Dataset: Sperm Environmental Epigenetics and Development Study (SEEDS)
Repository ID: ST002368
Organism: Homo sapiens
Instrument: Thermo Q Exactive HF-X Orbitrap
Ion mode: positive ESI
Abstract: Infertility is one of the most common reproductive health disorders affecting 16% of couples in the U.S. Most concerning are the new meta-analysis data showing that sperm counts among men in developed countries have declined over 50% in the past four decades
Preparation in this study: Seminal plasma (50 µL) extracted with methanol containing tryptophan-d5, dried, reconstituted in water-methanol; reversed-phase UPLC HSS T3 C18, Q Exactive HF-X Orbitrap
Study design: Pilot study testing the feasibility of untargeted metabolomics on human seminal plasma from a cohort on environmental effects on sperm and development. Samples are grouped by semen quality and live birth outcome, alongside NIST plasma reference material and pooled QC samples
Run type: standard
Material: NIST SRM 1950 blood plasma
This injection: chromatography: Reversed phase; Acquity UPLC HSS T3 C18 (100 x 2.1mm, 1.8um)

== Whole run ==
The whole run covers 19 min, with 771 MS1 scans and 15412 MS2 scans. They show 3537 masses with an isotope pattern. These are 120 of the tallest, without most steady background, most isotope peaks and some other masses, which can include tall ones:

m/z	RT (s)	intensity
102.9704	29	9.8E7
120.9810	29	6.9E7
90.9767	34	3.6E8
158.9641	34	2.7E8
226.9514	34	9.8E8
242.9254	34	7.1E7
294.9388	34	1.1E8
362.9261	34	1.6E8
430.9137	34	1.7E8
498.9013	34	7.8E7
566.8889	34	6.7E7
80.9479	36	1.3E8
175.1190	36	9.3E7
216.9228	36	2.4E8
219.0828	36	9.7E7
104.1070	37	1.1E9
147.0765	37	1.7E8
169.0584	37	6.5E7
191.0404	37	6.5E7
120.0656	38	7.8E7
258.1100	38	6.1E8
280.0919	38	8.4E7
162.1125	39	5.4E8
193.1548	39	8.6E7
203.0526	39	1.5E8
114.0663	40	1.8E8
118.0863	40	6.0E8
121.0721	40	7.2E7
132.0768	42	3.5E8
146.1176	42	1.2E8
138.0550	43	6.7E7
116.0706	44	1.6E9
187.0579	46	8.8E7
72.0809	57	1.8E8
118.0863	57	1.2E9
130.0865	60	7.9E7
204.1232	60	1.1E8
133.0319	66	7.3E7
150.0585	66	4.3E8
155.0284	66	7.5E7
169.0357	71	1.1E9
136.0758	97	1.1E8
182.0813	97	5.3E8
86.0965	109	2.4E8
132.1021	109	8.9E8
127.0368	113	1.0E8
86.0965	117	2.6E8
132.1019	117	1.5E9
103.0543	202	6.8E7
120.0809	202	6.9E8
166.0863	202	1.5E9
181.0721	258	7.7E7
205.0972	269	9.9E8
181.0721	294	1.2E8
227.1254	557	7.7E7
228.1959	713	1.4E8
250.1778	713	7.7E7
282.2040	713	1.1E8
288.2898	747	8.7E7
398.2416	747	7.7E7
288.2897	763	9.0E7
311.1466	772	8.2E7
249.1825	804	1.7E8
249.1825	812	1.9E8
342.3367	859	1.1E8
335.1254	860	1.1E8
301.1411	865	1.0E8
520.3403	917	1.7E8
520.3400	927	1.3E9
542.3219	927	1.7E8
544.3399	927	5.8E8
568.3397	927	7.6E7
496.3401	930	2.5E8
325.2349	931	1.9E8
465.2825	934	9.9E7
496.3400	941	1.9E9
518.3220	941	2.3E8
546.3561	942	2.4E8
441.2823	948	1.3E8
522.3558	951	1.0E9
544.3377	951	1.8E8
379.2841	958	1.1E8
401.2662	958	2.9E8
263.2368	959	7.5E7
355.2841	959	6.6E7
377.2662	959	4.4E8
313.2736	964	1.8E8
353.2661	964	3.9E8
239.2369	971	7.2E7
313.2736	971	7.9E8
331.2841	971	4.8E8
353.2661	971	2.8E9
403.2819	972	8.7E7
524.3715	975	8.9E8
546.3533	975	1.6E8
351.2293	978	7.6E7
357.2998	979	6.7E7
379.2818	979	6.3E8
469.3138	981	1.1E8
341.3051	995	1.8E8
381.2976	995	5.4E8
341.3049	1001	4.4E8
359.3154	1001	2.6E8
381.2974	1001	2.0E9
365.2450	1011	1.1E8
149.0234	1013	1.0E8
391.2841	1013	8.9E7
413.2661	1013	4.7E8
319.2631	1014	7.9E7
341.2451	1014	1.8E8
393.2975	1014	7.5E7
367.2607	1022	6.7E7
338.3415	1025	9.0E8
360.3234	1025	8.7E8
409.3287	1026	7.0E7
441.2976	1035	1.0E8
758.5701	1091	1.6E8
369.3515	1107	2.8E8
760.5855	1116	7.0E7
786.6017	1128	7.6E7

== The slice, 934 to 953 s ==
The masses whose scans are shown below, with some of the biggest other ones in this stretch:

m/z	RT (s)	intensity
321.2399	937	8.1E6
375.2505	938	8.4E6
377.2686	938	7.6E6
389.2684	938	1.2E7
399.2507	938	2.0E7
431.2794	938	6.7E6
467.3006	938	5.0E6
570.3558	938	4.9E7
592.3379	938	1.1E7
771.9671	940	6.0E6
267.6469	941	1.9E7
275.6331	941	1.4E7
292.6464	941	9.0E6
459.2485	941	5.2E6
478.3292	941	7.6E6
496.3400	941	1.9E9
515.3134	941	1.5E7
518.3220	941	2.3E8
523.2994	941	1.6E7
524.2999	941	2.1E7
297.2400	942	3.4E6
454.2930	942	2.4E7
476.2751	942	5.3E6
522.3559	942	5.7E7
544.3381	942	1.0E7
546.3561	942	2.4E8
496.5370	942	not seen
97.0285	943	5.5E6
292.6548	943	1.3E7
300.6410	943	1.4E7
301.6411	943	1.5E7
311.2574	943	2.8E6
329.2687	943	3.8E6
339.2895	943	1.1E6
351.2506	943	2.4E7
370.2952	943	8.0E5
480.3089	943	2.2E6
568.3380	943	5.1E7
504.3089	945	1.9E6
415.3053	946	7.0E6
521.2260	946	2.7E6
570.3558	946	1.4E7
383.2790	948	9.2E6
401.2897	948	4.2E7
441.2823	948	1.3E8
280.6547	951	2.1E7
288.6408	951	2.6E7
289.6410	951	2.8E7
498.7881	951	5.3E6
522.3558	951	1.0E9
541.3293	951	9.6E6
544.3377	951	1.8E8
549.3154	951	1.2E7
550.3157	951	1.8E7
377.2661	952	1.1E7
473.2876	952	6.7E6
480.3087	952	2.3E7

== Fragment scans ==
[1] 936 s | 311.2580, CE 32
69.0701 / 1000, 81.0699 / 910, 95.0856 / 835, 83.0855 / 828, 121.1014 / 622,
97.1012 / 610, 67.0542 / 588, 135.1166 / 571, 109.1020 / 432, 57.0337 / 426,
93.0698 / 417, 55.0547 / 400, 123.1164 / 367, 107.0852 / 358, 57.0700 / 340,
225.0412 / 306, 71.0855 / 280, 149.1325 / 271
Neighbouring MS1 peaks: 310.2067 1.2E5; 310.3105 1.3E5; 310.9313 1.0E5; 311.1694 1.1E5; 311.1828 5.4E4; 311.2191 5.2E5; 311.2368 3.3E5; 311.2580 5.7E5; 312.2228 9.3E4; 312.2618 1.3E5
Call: Lipid MG 16:1 (C19H36O4, [M+H-H2O]+), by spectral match. Class: monoacylglycerol.
Fragment ions:
- m/z 149.1325 C11H17+ (loss of C8H18O3)
- m/z 135.1166 C10H15+ (loss of C9H20O3)
- m/z 123.1164 C9H15+ (loss of C10H20O3)
- m/z 121.1014 C9H13+ (loss of C10H22O3)
- m/z 109.1020 C8H13+
- m/z 107.0852 C8H11+
- m/z 97.1012 C7H13+
- m/z 95.0856 C7H11+
- m/z 93.0698 C7H9+
- m/z 83.0855 C6H11+
- m/z 81.0699 C6H9+
- m/z 71.0855 C5H11+
- m/z 69.0701 C5H9+
- m/z 67.0542 C5H7+
- m/z 57.0700 C4H9+
- m/z 57.0337 C3H5O+
- m/z 55.0547 C4H7+

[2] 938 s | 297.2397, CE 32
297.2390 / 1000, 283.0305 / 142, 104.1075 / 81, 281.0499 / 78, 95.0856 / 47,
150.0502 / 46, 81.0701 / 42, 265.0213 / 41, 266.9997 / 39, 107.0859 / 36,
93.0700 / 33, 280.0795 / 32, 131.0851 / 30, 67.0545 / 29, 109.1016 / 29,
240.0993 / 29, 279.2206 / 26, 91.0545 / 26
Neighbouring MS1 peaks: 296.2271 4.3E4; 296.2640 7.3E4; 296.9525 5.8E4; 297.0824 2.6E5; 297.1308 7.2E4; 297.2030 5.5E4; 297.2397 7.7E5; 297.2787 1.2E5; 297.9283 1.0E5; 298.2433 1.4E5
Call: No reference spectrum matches. Formula: undetermined. Fragments with one fitting formula: 104.1075 C5H14NO+, 95.0856 C7H11+, 93.0700 C7H9+, 91.0545 C7H7+, 81.0701 C6H9+, 67.0545 C5H7+. Commonly read as 104.1075 (choline), 91.0545 (benzyl or tropylium), though other structures fit.

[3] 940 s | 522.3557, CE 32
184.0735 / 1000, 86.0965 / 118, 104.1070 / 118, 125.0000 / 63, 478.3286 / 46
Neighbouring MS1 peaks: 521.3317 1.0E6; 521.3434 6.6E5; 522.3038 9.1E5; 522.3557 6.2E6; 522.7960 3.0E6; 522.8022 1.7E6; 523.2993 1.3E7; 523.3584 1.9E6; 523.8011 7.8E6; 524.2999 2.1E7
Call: LPC 18:1, C26H52NO7P, [M+H]+; lysophosphatidylcholine by its class-specific fragments.
Fragment ions:
- m/z 478.3286 C24H49NO6P+ (loss of C2H4O)
- m/z 184.0735 C5H15NO4P+
- m/z 125.0000 C2H6O4P+
- m/z 104.1070 C5H14NO+
- m/z 86.0965 C5H12N+

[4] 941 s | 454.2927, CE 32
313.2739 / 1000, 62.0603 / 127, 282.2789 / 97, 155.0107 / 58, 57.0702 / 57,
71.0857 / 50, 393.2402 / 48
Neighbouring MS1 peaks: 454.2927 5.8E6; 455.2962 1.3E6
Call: Lipid: LPE 16:0 (C21H44NO7P, [M+H]+). The spectrum gives chain length, not branching or attachment site.
Fragment ions:
- m/z 393.2402 C19H38O6P+ (loss of C2H7NO)
- m/z 313.2739 C19H37O3+ (loss of C2H8NO4P)
- m/z 282.2789 C18H36NO+ (loss of C3H9O6P)
- m/z 155.0107 C3H8O5P+
- m/z 71.0857 C5H11+
- m/z 62.0603 C2H8NO+
- m/z 57.0702 C4H9+

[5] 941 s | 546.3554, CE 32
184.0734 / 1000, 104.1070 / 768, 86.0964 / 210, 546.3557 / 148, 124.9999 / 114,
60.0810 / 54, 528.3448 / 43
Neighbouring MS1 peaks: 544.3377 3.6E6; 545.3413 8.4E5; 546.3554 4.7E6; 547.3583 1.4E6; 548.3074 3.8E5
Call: Lipid: LPC 20:3 (C28H52NO7P, [M+H]+). The chain is known only by its carbons and double bonds.
Fragment ions:
- m/z 546.3557 precursor
- m/z 528.3448 C28H51NO6P+ (loss of H2O)
- m/z 184.0734 C5H15NO4P+
- m/z 124.9999 C2H6O4P+
- m/z 104.1070 C5H14NO+
- m/z 86.0964 C5H12N+
- m/z 60.0810 C3H10N+

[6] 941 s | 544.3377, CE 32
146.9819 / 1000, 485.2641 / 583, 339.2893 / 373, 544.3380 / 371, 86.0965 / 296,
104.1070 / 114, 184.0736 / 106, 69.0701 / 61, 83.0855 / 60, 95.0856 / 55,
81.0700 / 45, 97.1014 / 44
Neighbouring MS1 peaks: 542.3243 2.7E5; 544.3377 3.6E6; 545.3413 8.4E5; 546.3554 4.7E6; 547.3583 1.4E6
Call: Elutes with scan 3, and the two masses fit one molecule, C26H52NO7P, as [M+H]+ there and [M+Na]+ here. [M+Na]+ of LPC 18:1, C26H52NO7P. (p = 0.91).
Fragment ions:
- m/z 544.3380 precursor
- m/z 485.2641 C23H43NaO7P+ (loss of C3H9N)
- m/z 339.2893 C21H39O3+
- m/z 146.9819 C2H5NaO4P+
- m/z 104.1070 C5H14NO+
- m/z 97.1014 C7H13+
- m/z 95.0856 C7H11+
- m/z 86.0965 C5H12N+
- m/z 83.0855 C6H11+
- m/z 81.0700 C6H9+
- m/z 69.0701 C5H9+

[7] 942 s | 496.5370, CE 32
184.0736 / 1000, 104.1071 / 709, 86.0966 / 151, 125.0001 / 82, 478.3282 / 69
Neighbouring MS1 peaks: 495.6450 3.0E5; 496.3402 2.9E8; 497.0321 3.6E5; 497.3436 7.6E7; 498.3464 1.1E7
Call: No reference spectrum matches. Formula: undetermined. Fragments with one fitting formula: 104.1071 C5H14NO+, 86.0966 C5H12N+. Commonly read as 104.1071 (choline), though other structures fit.

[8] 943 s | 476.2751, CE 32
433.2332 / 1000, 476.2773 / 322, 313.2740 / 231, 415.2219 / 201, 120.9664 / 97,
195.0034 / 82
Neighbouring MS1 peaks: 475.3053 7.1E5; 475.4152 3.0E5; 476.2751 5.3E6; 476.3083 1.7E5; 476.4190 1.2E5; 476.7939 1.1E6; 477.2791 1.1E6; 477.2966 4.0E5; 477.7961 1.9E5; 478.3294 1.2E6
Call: Comes out with scan 4, and the two masses fit one molecule, C21H44NO7P, as [M+H]+ there and [M+Na]+ here. C21H44NO7P, seen as [M+Na]+: LPE 16:0. (lysophosphatidylethanolamine).
Fragment ions:
- m/z 476.2773 precursor
- m/z 433.2332 C19H39NaO7P+ (loss of C2H5N)
- m/z 415.2219 C19H37NaO6P+ (loss of C2H7NO)
- m/z 313.2740 C19H37O3+ (loss of C2H7NNaO4P)
- m/z 195.0034 C3H9NaO6P+

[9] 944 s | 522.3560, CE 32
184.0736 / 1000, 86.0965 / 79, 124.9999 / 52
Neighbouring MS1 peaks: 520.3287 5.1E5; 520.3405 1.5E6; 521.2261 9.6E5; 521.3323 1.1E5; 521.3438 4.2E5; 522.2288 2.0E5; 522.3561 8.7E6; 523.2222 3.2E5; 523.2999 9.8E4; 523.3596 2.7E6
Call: Level 3: LPC 18:1 | C26H52NO7P | [M+H]+. Double-bond position and branching are not determined.
Fragment ions:
- m/z 184.0736 C5H15NO4P+
- m/z 124.9999 C2H6O4P+
- m/z 86.0965 C5H12N+

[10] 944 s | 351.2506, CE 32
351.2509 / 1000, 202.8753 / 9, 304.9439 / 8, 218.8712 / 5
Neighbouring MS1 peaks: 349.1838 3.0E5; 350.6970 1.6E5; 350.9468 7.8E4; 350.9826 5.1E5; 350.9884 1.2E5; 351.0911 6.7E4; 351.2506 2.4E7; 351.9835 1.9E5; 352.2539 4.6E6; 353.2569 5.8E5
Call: Ion formula C19H36NaO4+; adduct and structure open. This ion alone may not settle the call.

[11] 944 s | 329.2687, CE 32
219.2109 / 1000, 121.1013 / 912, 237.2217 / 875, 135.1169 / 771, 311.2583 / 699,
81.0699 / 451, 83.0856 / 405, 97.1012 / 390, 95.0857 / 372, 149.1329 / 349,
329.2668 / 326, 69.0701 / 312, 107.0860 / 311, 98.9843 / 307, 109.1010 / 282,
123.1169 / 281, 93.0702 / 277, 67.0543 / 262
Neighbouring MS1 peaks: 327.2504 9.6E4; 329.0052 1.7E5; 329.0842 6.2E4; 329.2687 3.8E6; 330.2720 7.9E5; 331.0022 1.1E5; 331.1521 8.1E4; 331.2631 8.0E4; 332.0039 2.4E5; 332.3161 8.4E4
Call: Appears at about the same time as scan 1, and together they fit one molecule, C19H36O4, as [M+H-H2O]+ there and [M+H]+ here. So this ion is probably C19H37O4+.
Fragment ions:
- m/z 329.2668 precursor
- m/z 311.2583 C19H35O3+ (loss of H2O)
- m/z 237.2217 C16H29O+ (loss of C3H8O3)
- m/z 219.2109 C16H27+
- m/z 149.1329 C11H17+
- m/z 135.1169 C10H15+
- m/z 123.1169 C9H15+
- m/z 121.1013 C9H13+
- m/z 109.1010 C8H13+
- m/z 107.0860 C8H11+
- m/z 97.1012 C7H13+
- m/z 95.0857 C7H11+
- m/z 93.0702 C7H9+
- m/z 83.0856 C6H11+
- m/z 81.0699 C6H9+
- m/z 69.0701 C5H9+
- m/z 67.0543 C5H7+

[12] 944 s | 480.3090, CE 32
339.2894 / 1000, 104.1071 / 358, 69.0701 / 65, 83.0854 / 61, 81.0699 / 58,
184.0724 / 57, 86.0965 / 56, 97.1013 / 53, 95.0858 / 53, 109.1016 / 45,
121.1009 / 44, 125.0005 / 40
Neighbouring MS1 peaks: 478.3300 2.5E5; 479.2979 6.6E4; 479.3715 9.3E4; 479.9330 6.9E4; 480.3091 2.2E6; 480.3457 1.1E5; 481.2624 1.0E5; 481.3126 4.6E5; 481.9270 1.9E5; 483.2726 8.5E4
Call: Ion formula C23H47NO7P+; adduct and structure open. (p = 1.00). Likely class: Glycerophospholipids.
Fragment ions:
- m/z 339.2894 C21H39O3+ (loss of C2H8NO4P)
- m/z 125.0005 C2H6O4P+
- m/z 121.1009 C9H13+
- m/z 109.1016 C8H13+
- m/z 104.1071 C5H14NO+
- m/z 97.1013 C7H13+
- m/z 95.0858 C7H11+
- m/z 86.0965 C5H12N+
- m/z 83.0854 C6H11+
- m/z 81.0699 C6H9+
- m/z 69.0701 C5H9+

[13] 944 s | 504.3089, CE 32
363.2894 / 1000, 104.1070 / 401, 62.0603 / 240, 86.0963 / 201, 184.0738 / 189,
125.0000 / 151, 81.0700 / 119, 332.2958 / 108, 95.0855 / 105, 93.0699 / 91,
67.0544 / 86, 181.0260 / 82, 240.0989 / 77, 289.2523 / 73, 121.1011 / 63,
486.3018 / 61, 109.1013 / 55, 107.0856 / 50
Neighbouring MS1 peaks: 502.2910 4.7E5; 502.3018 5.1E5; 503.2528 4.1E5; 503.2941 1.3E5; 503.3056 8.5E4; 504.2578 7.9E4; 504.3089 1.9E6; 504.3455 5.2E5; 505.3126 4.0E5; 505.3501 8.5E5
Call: Ion formula C25H47NO7P+; adduct and structure open. (p = 1.00). Likely class: Glycerophospholipids.
Fragment ions:
- m/z 363.2894 C23H39O3+ (loss of C2H8NO4P)
- m/z 332.2958 C22H38NO+ (loss of C3H9O6P)
- m/z 289.2523 C20H33O+
- m/z 240.0989 C8H19NO5P+
- m/z 184.0738 C5H15NO4P+
- m/z 181.0260 C5H10O5P+
- m/z 125.0000 C2H6O4P+
- m/z 121.1011 C9H13+
- m/z 109.1013 C8H13+
- m/z 107.0856 C8H11+
- m/z 104.1070 C5H14NO+
- m/z 95.0855 C7H11+
- m/z 93.0699 C7H9+
- m/z 86.0963 C5H12N+
- m/z 81.0700 C6H9+
- m/z 67.0544 C5H7+
- m/z 62.0603 C2H8NO+

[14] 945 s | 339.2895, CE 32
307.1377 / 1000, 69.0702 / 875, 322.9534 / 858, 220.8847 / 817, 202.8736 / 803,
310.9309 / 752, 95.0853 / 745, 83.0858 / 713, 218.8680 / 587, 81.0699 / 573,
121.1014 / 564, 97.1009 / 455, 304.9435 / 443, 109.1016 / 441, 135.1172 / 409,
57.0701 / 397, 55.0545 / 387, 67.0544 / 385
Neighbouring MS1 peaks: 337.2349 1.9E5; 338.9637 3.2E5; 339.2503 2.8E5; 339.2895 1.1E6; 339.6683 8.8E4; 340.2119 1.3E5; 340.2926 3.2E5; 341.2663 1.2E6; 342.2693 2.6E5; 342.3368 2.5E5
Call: Elutes with scan 12, which has this ion among its fragments, so it may be a piece broken off in the ion source. From this scan alone: Best ion formula, uncertain: C21H39O3+. Possibly formed in the source. (p = 0.71).
Fragment ions:
- m/z 135.1172 C10H15+
- m/z 121.1014 C9H13+
- m/z 109.1016 C8H13+
- m/z 97.1009 C7H13+
- m/z 95.0853 C7H11+
- m/z 83.0858 C6H11+
- m/z 81.0699 C6H9+
- m/z 69.0702 C5H9+
- m/z 67.0544 C5H7+
- m/z 57.0701 C4H9+
- m/z 55.0545 C4H7+

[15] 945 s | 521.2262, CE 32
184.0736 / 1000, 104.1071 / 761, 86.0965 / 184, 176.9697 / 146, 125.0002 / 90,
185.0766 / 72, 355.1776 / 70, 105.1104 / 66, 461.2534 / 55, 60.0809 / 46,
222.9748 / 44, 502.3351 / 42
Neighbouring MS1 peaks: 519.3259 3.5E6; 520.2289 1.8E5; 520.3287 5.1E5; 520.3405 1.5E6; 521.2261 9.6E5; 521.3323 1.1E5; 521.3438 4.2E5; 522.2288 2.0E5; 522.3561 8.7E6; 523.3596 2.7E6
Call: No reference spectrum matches. Formula candidates: C24H38KN2O8+, score 0.26; C23H38ClN2O9+, score 0.25; C22H38N2O10P+, score 0.11. Fragments with one fitting formula: 104.1071 C5H14NO+, 86.0965 C5H12N+. Commonly read as 104.1071 (choline), though other structures fit.

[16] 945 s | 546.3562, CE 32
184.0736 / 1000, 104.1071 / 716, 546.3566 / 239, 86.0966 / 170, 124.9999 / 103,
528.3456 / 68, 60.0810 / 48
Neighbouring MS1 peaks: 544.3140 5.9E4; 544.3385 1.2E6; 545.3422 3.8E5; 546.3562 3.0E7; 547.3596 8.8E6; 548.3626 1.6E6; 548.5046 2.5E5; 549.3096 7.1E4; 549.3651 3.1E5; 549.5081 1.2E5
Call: [M+H]+ of LPC 20:3, C28H52NO7P (rule-based lipid annotation). The chain is known only by its carbons and double bonds.
Fragment ions:
- m/z 546.3566 precursor
- m/z 528.3456 C28H51NO6P+ (loss of H2O)
- m/z 184.0736 C5H15NO4P+
- m/z 124.9999 C2H6O4P+
- m/z 104.1071 C5H14NO+
- m/z 86.0966 C5H12N+
- m/z 60.0810 C3H10N+

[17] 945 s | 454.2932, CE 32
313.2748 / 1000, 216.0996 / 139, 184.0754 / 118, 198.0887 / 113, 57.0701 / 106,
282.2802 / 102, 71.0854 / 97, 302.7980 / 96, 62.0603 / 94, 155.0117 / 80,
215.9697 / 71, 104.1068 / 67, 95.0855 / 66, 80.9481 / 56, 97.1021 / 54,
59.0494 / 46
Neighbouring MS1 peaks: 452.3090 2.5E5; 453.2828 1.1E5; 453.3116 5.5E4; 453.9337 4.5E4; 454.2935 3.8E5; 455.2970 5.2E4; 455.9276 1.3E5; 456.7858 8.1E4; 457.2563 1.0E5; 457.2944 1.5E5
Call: Ion formula C21H45NO7P+; adduct and structure open. (p = 0.99). Likely class: Glycerophospholipids.
Fragment ions:
- m/z 313.2748 C19H37O3+ (loss of C2H8NO4P)
- m/z 282.2802 C18H36NO+ (loss of C3H9O6P)
- m/z 216.0996 C6H19NO5P+
- m/z 198.0887 C6H17NO4P+
- m/z 184.0754 C12H10NO+
- m/z 104.1068 C5H14NO+
- m/z 97.1021 C7H13+
- m/z 95.0855 C7H11+
- m/z 71.0854 C5H11+
- m/z 62.0603 C2H8NO+
- m/z 59.0494 C3H7O+
- m/z 57.0701 C4H9+

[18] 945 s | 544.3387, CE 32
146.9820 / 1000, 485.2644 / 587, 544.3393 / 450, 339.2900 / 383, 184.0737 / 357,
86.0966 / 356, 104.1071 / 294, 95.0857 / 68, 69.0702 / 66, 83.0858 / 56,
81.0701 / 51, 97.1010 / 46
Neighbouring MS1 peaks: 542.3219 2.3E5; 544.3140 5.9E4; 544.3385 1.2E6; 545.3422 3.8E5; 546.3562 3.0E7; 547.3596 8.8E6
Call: Appears at about the same time as scan 3, and together they fit one molecule, C26H52NO7P, as [M+H]+ there and [M+Na]+ here. Probably LPC 18:1, C26H52NO7P, as [M+Na]+. (p = 0.80).
Fragment ions:
- m/z 544.3393 precursor
- m/z 485.2644 C23H43NaO7P+ (loss of C3H9N)
- m/z 339.2900 C21H39O3+
- m/z 146.9820 C2H5NaO4P+
- m/z 104.1071 C5H14NO+
- m/z 97.1010 C7H13+
- m/z 95.0857 C7H11+
- m/z 86.0966 C5H12N+
- m/z 83.0858 C6H11+
- m/z 81.0701 C6H9+
- m/z 69.0702 C5H9+

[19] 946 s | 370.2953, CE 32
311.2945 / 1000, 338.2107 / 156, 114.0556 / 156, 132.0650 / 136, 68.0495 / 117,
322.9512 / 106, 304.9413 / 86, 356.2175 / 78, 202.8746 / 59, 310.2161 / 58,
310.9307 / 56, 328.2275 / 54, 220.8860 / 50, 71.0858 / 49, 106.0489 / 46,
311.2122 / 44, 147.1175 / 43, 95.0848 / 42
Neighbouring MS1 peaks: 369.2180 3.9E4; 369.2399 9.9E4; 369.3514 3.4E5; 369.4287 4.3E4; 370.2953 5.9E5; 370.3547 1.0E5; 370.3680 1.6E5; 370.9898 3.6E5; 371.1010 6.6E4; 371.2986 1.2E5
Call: A weak lead: MG 16:1, C19H36O4, [M+CH3CN+H]+. This ion alone may not settle the call. (p = 0.56) The spectrum may be mixed.
Fragment ions:
- m/z 311.2945 C20H39O2+ (loss of CHNO2)
- m/z 147.1175 C11H15+
- m/z 132.0650 C5H10NO3+
- m/z 114.0556 C5H8NO2+
- m/z 95.0848 C7H11+
- m/z 71.0858 C5H11+
- m/z 68.0495 C4H6N+

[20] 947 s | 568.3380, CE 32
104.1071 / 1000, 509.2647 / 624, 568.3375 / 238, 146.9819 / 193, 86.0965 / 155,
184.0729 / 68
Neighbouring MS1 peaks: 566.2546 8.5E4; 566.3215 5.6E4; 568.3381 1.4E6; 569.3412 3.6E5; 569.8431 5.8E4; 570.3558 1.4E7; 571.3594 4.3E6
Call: Elutes with scan 5, and together they fit one molecule, C28H52NO7P, as [M+H]+ there and [M+Na]+ here. A weak lead: LPC 20:3, C28H52NO7P, [M+Na]+. (p = 0.63).
Fragment ions:
- m/z 568.3375 precursor
- m/z 509.2647 C25H43NaO7P+ (loss of C3H9N)
- m/z 146.9819 C2H5NaO4P+
- m/z 104.1071 C5H14NO+
- m/z 86.0965 C5H12N+

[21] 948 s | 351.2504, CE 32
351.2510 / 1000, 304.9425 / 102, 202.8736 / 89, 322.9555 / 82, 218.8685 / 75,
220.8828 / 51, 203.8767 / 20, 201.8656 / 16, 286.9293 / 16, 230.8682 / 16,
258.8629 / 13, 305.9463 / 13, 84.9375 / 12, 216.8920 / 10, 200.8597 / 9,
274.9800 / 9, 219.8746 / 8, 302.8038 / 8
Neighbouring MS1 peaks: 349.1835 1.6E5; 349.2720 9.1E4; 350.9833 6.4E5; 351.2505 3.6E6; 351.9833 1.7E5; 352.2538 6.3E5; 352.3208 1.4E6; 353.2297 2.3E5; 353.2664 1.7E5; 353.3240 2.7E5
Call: Best ion formula, uncertain: C19H36NaO4+. This ion alone may not settle the call.

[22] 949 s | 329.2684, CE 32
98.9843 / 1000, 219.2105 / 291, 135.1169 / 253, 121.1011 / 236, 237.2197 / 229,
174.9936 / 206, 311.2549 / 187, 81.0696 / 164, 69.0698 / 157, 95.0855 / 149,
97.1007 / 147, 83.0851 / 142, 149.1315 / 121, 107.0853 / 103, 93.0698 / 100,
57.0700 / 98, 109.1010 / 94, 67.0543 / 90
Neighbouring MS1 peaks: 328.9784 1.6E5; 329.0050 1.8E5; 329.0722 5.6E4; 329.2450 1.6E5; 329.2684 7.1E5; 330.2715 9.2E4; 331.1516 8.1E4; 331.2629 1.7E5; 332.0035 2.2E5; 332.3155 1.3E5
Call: This mass peaks at the same time as that of scan 1, and the two masses fit one molecule, C19H36O4, as [M+H-H2O]+ there and [M+H]+ here. That would make the ion C19H37O4+.

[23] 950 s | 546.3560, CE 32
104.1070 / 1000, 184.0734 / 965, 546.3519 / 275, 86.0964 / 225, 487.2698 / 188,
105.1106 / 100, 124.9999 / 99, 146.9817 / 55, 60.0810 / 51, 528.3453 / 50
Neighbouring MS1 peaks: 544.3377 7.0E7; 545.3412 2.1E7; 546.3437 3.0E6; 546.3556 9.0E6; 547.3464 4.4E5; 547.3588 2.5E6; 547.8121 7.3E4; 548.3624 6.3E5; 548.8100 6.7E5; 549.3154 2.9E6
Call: A weak lead: LPC 20:3, C28H52NO7P, [M+H]+. (p = 0.70).
Fragment ions:
- m/z 546.3519 precursor
- m/z 528.3453 C28H51NO6P+ (loss of H2O)
- m/z 184.0734 C5H15NO4P+
- m/z 124.9999 C2H6O4P+
- m/z 104.1070 C5H14NO+
- m/z 86.0964 C5H12N+
- m/z 60.0810 C3H10N+

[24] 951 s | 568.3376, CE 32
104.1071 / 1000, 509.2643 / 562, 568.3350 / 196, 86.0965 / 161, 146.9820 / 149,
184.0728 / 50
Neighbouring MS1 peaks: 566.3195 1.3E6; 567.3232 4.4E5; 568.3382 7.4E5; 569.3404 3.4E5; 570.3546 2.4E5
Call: Elutes with scan 5, and the two masses fit one molecule, C28H52NO7P, as [M+H]+ there and [M+Na]+ here. A weak lead: LPC 20:3, C28H52NO7P, [M+Na]+. (p = 0.63).
Fragment ions:
- m/z 568.3350 precursor
- m/z 509.2643 C25H43NaO7P+ (loss of C3H9N)
- m/z 146.9820 C2H5NaO4P+
- m/z 104.1071 C5H14NO+
- m/z 86.0965 C5H12N+

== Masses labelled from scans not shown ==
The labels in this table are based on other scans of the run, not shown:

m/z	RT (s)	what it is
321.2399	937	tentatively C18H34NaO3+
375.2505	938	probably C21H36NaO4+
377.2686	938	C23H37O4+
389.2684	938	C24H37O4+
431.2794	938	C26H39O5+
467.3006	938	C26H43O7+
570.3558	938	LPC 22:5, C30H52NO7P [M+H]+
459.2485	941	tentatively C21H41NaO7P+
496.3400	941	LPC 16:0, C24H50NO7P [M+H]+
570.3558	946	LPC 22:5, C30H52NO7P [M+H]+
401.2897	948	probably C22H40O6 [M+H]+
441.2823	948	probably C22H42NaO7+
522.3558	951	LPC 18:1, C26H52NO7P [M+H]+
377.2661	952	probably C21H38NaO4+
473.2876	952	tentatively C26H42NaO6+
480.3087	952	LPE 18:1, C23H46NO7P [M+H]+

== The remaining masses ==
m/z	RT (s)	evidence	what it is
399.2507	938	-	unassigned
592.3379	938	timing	probably [M+Na]+ of the molecule that gives 570.3558 (LPC 22:5)
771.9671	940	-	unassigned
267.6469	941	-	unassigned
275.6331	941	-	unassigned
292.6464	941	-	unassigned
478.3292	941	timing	probably [M+H-H2O]+ of the molecule that gives 496.3400 (LPC 16:0)
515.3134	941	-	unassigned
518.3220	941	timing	probably [M+Na]+ of the molecule that gives 496.3400 (LPC 16:0)
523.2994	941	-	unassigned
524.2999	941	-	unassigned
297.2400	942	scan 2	unassigned
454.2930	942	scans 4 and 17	LPE 16:0, C21H44NO7P [M+H]+
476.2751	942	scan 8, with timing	probably [M+Na]+ of the molecule that gives 454.2930 (LPE 16:0)
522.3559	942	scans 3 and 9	LPC 18:1, C26H52NO7P [M+H]+
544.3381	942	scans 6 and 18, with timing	probably [M+Na]+ of the molecule that gives 522.3559 (LPC 18:1)
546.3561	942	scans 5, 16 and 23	LPC 20:3, C28H52NO7P [M+H]+
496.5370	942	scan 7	unassigned
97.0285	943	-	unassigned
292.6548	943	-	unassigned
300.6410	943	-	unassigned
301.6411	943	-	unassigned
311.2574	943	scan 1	putatively MG 16:1, C19H36O4 [M+H-H2O]+
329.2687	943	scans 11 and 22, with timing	probably [M+H]+ of the molecule that gives 311.2574 (putatively MG 16:1)
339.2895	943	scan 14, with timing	C21H39O3+, probably an in-source fragment of the molecule that gives 480.3089 (C23H47NO7P+)
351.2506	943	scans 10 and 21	probably C19H36NaO4+
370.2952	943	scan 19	tentatively MG 16:1, C19H36O4 [M+CH3CN+H]+ (the spectrum may be mixed)
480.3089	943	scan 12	C23H47NO7P+
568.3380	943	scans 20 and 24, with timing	probably [M+Na]+ of the molecule that gives 546.3561 (LPC 20:3)
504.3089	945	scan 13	C25H47NO7P+
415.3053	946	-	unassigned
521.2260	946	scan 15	unassigned
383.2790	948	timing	probably [M+H-H2O]+ of the molecule that gives 401.2897 (C22H40O6)
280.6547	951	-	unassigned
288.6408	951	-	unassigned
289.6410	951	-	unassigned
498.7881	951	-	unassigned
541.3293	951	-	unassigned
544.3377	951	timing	probably [M+Na]+ of the molecule that gives 522.3558 (LPC 18:1)
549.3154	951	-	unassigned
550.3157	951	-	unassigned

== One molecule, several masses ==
- At 938 s, 2 masses probably come from one molecule, LPC 22:5 (C30H52NO7P): 570.3558 [M+H]+ and 592.3379 [M+Na]+.
- At 941 s, 3 masses probably come from one molecule, LPC 16:0 (C24H50NO7P): 496.3400 [M+H]+, 518.3220 [M+Na]+ and 478.3292 [M+H-H2O]+.
- At 942 s, 2 masses probably come from one molecule, LPC 20:3 (C28H52NO7P): 546.3561 [M+H]+ and 568.3380 [M+Na]+.
- At 942 s, 2 masses probably come from one molecule, LPC 18:1 (C26H52NO7P): 522.3559 [M+H]+ and 544.3381 [M+Na]+.
- At 942 s, 2 masses probably come from one molecule, LPE 16:0 (C21H44NO7P): 454.2930 [M+H]+ and 476.2751 [M+Na]+.
- At 943 s, 2 masses probably come from one molecule, putatively MG 16:1 (C19H36O4): 311.2574 [M+H-H2O]+ and 329.2687 [M+H]+.
- At 948 s, 2 masses probably come from one molecule, C22H40O6: 401.2897 [M+H]+ and 383.2790 [M+H-H2O]+.
- At 951 s, 2 masses probably come from one molecule, LPC 18:1 (C26H52NO7P): 522.3558 [M+H]+ and 544.3377 [M+Na]+.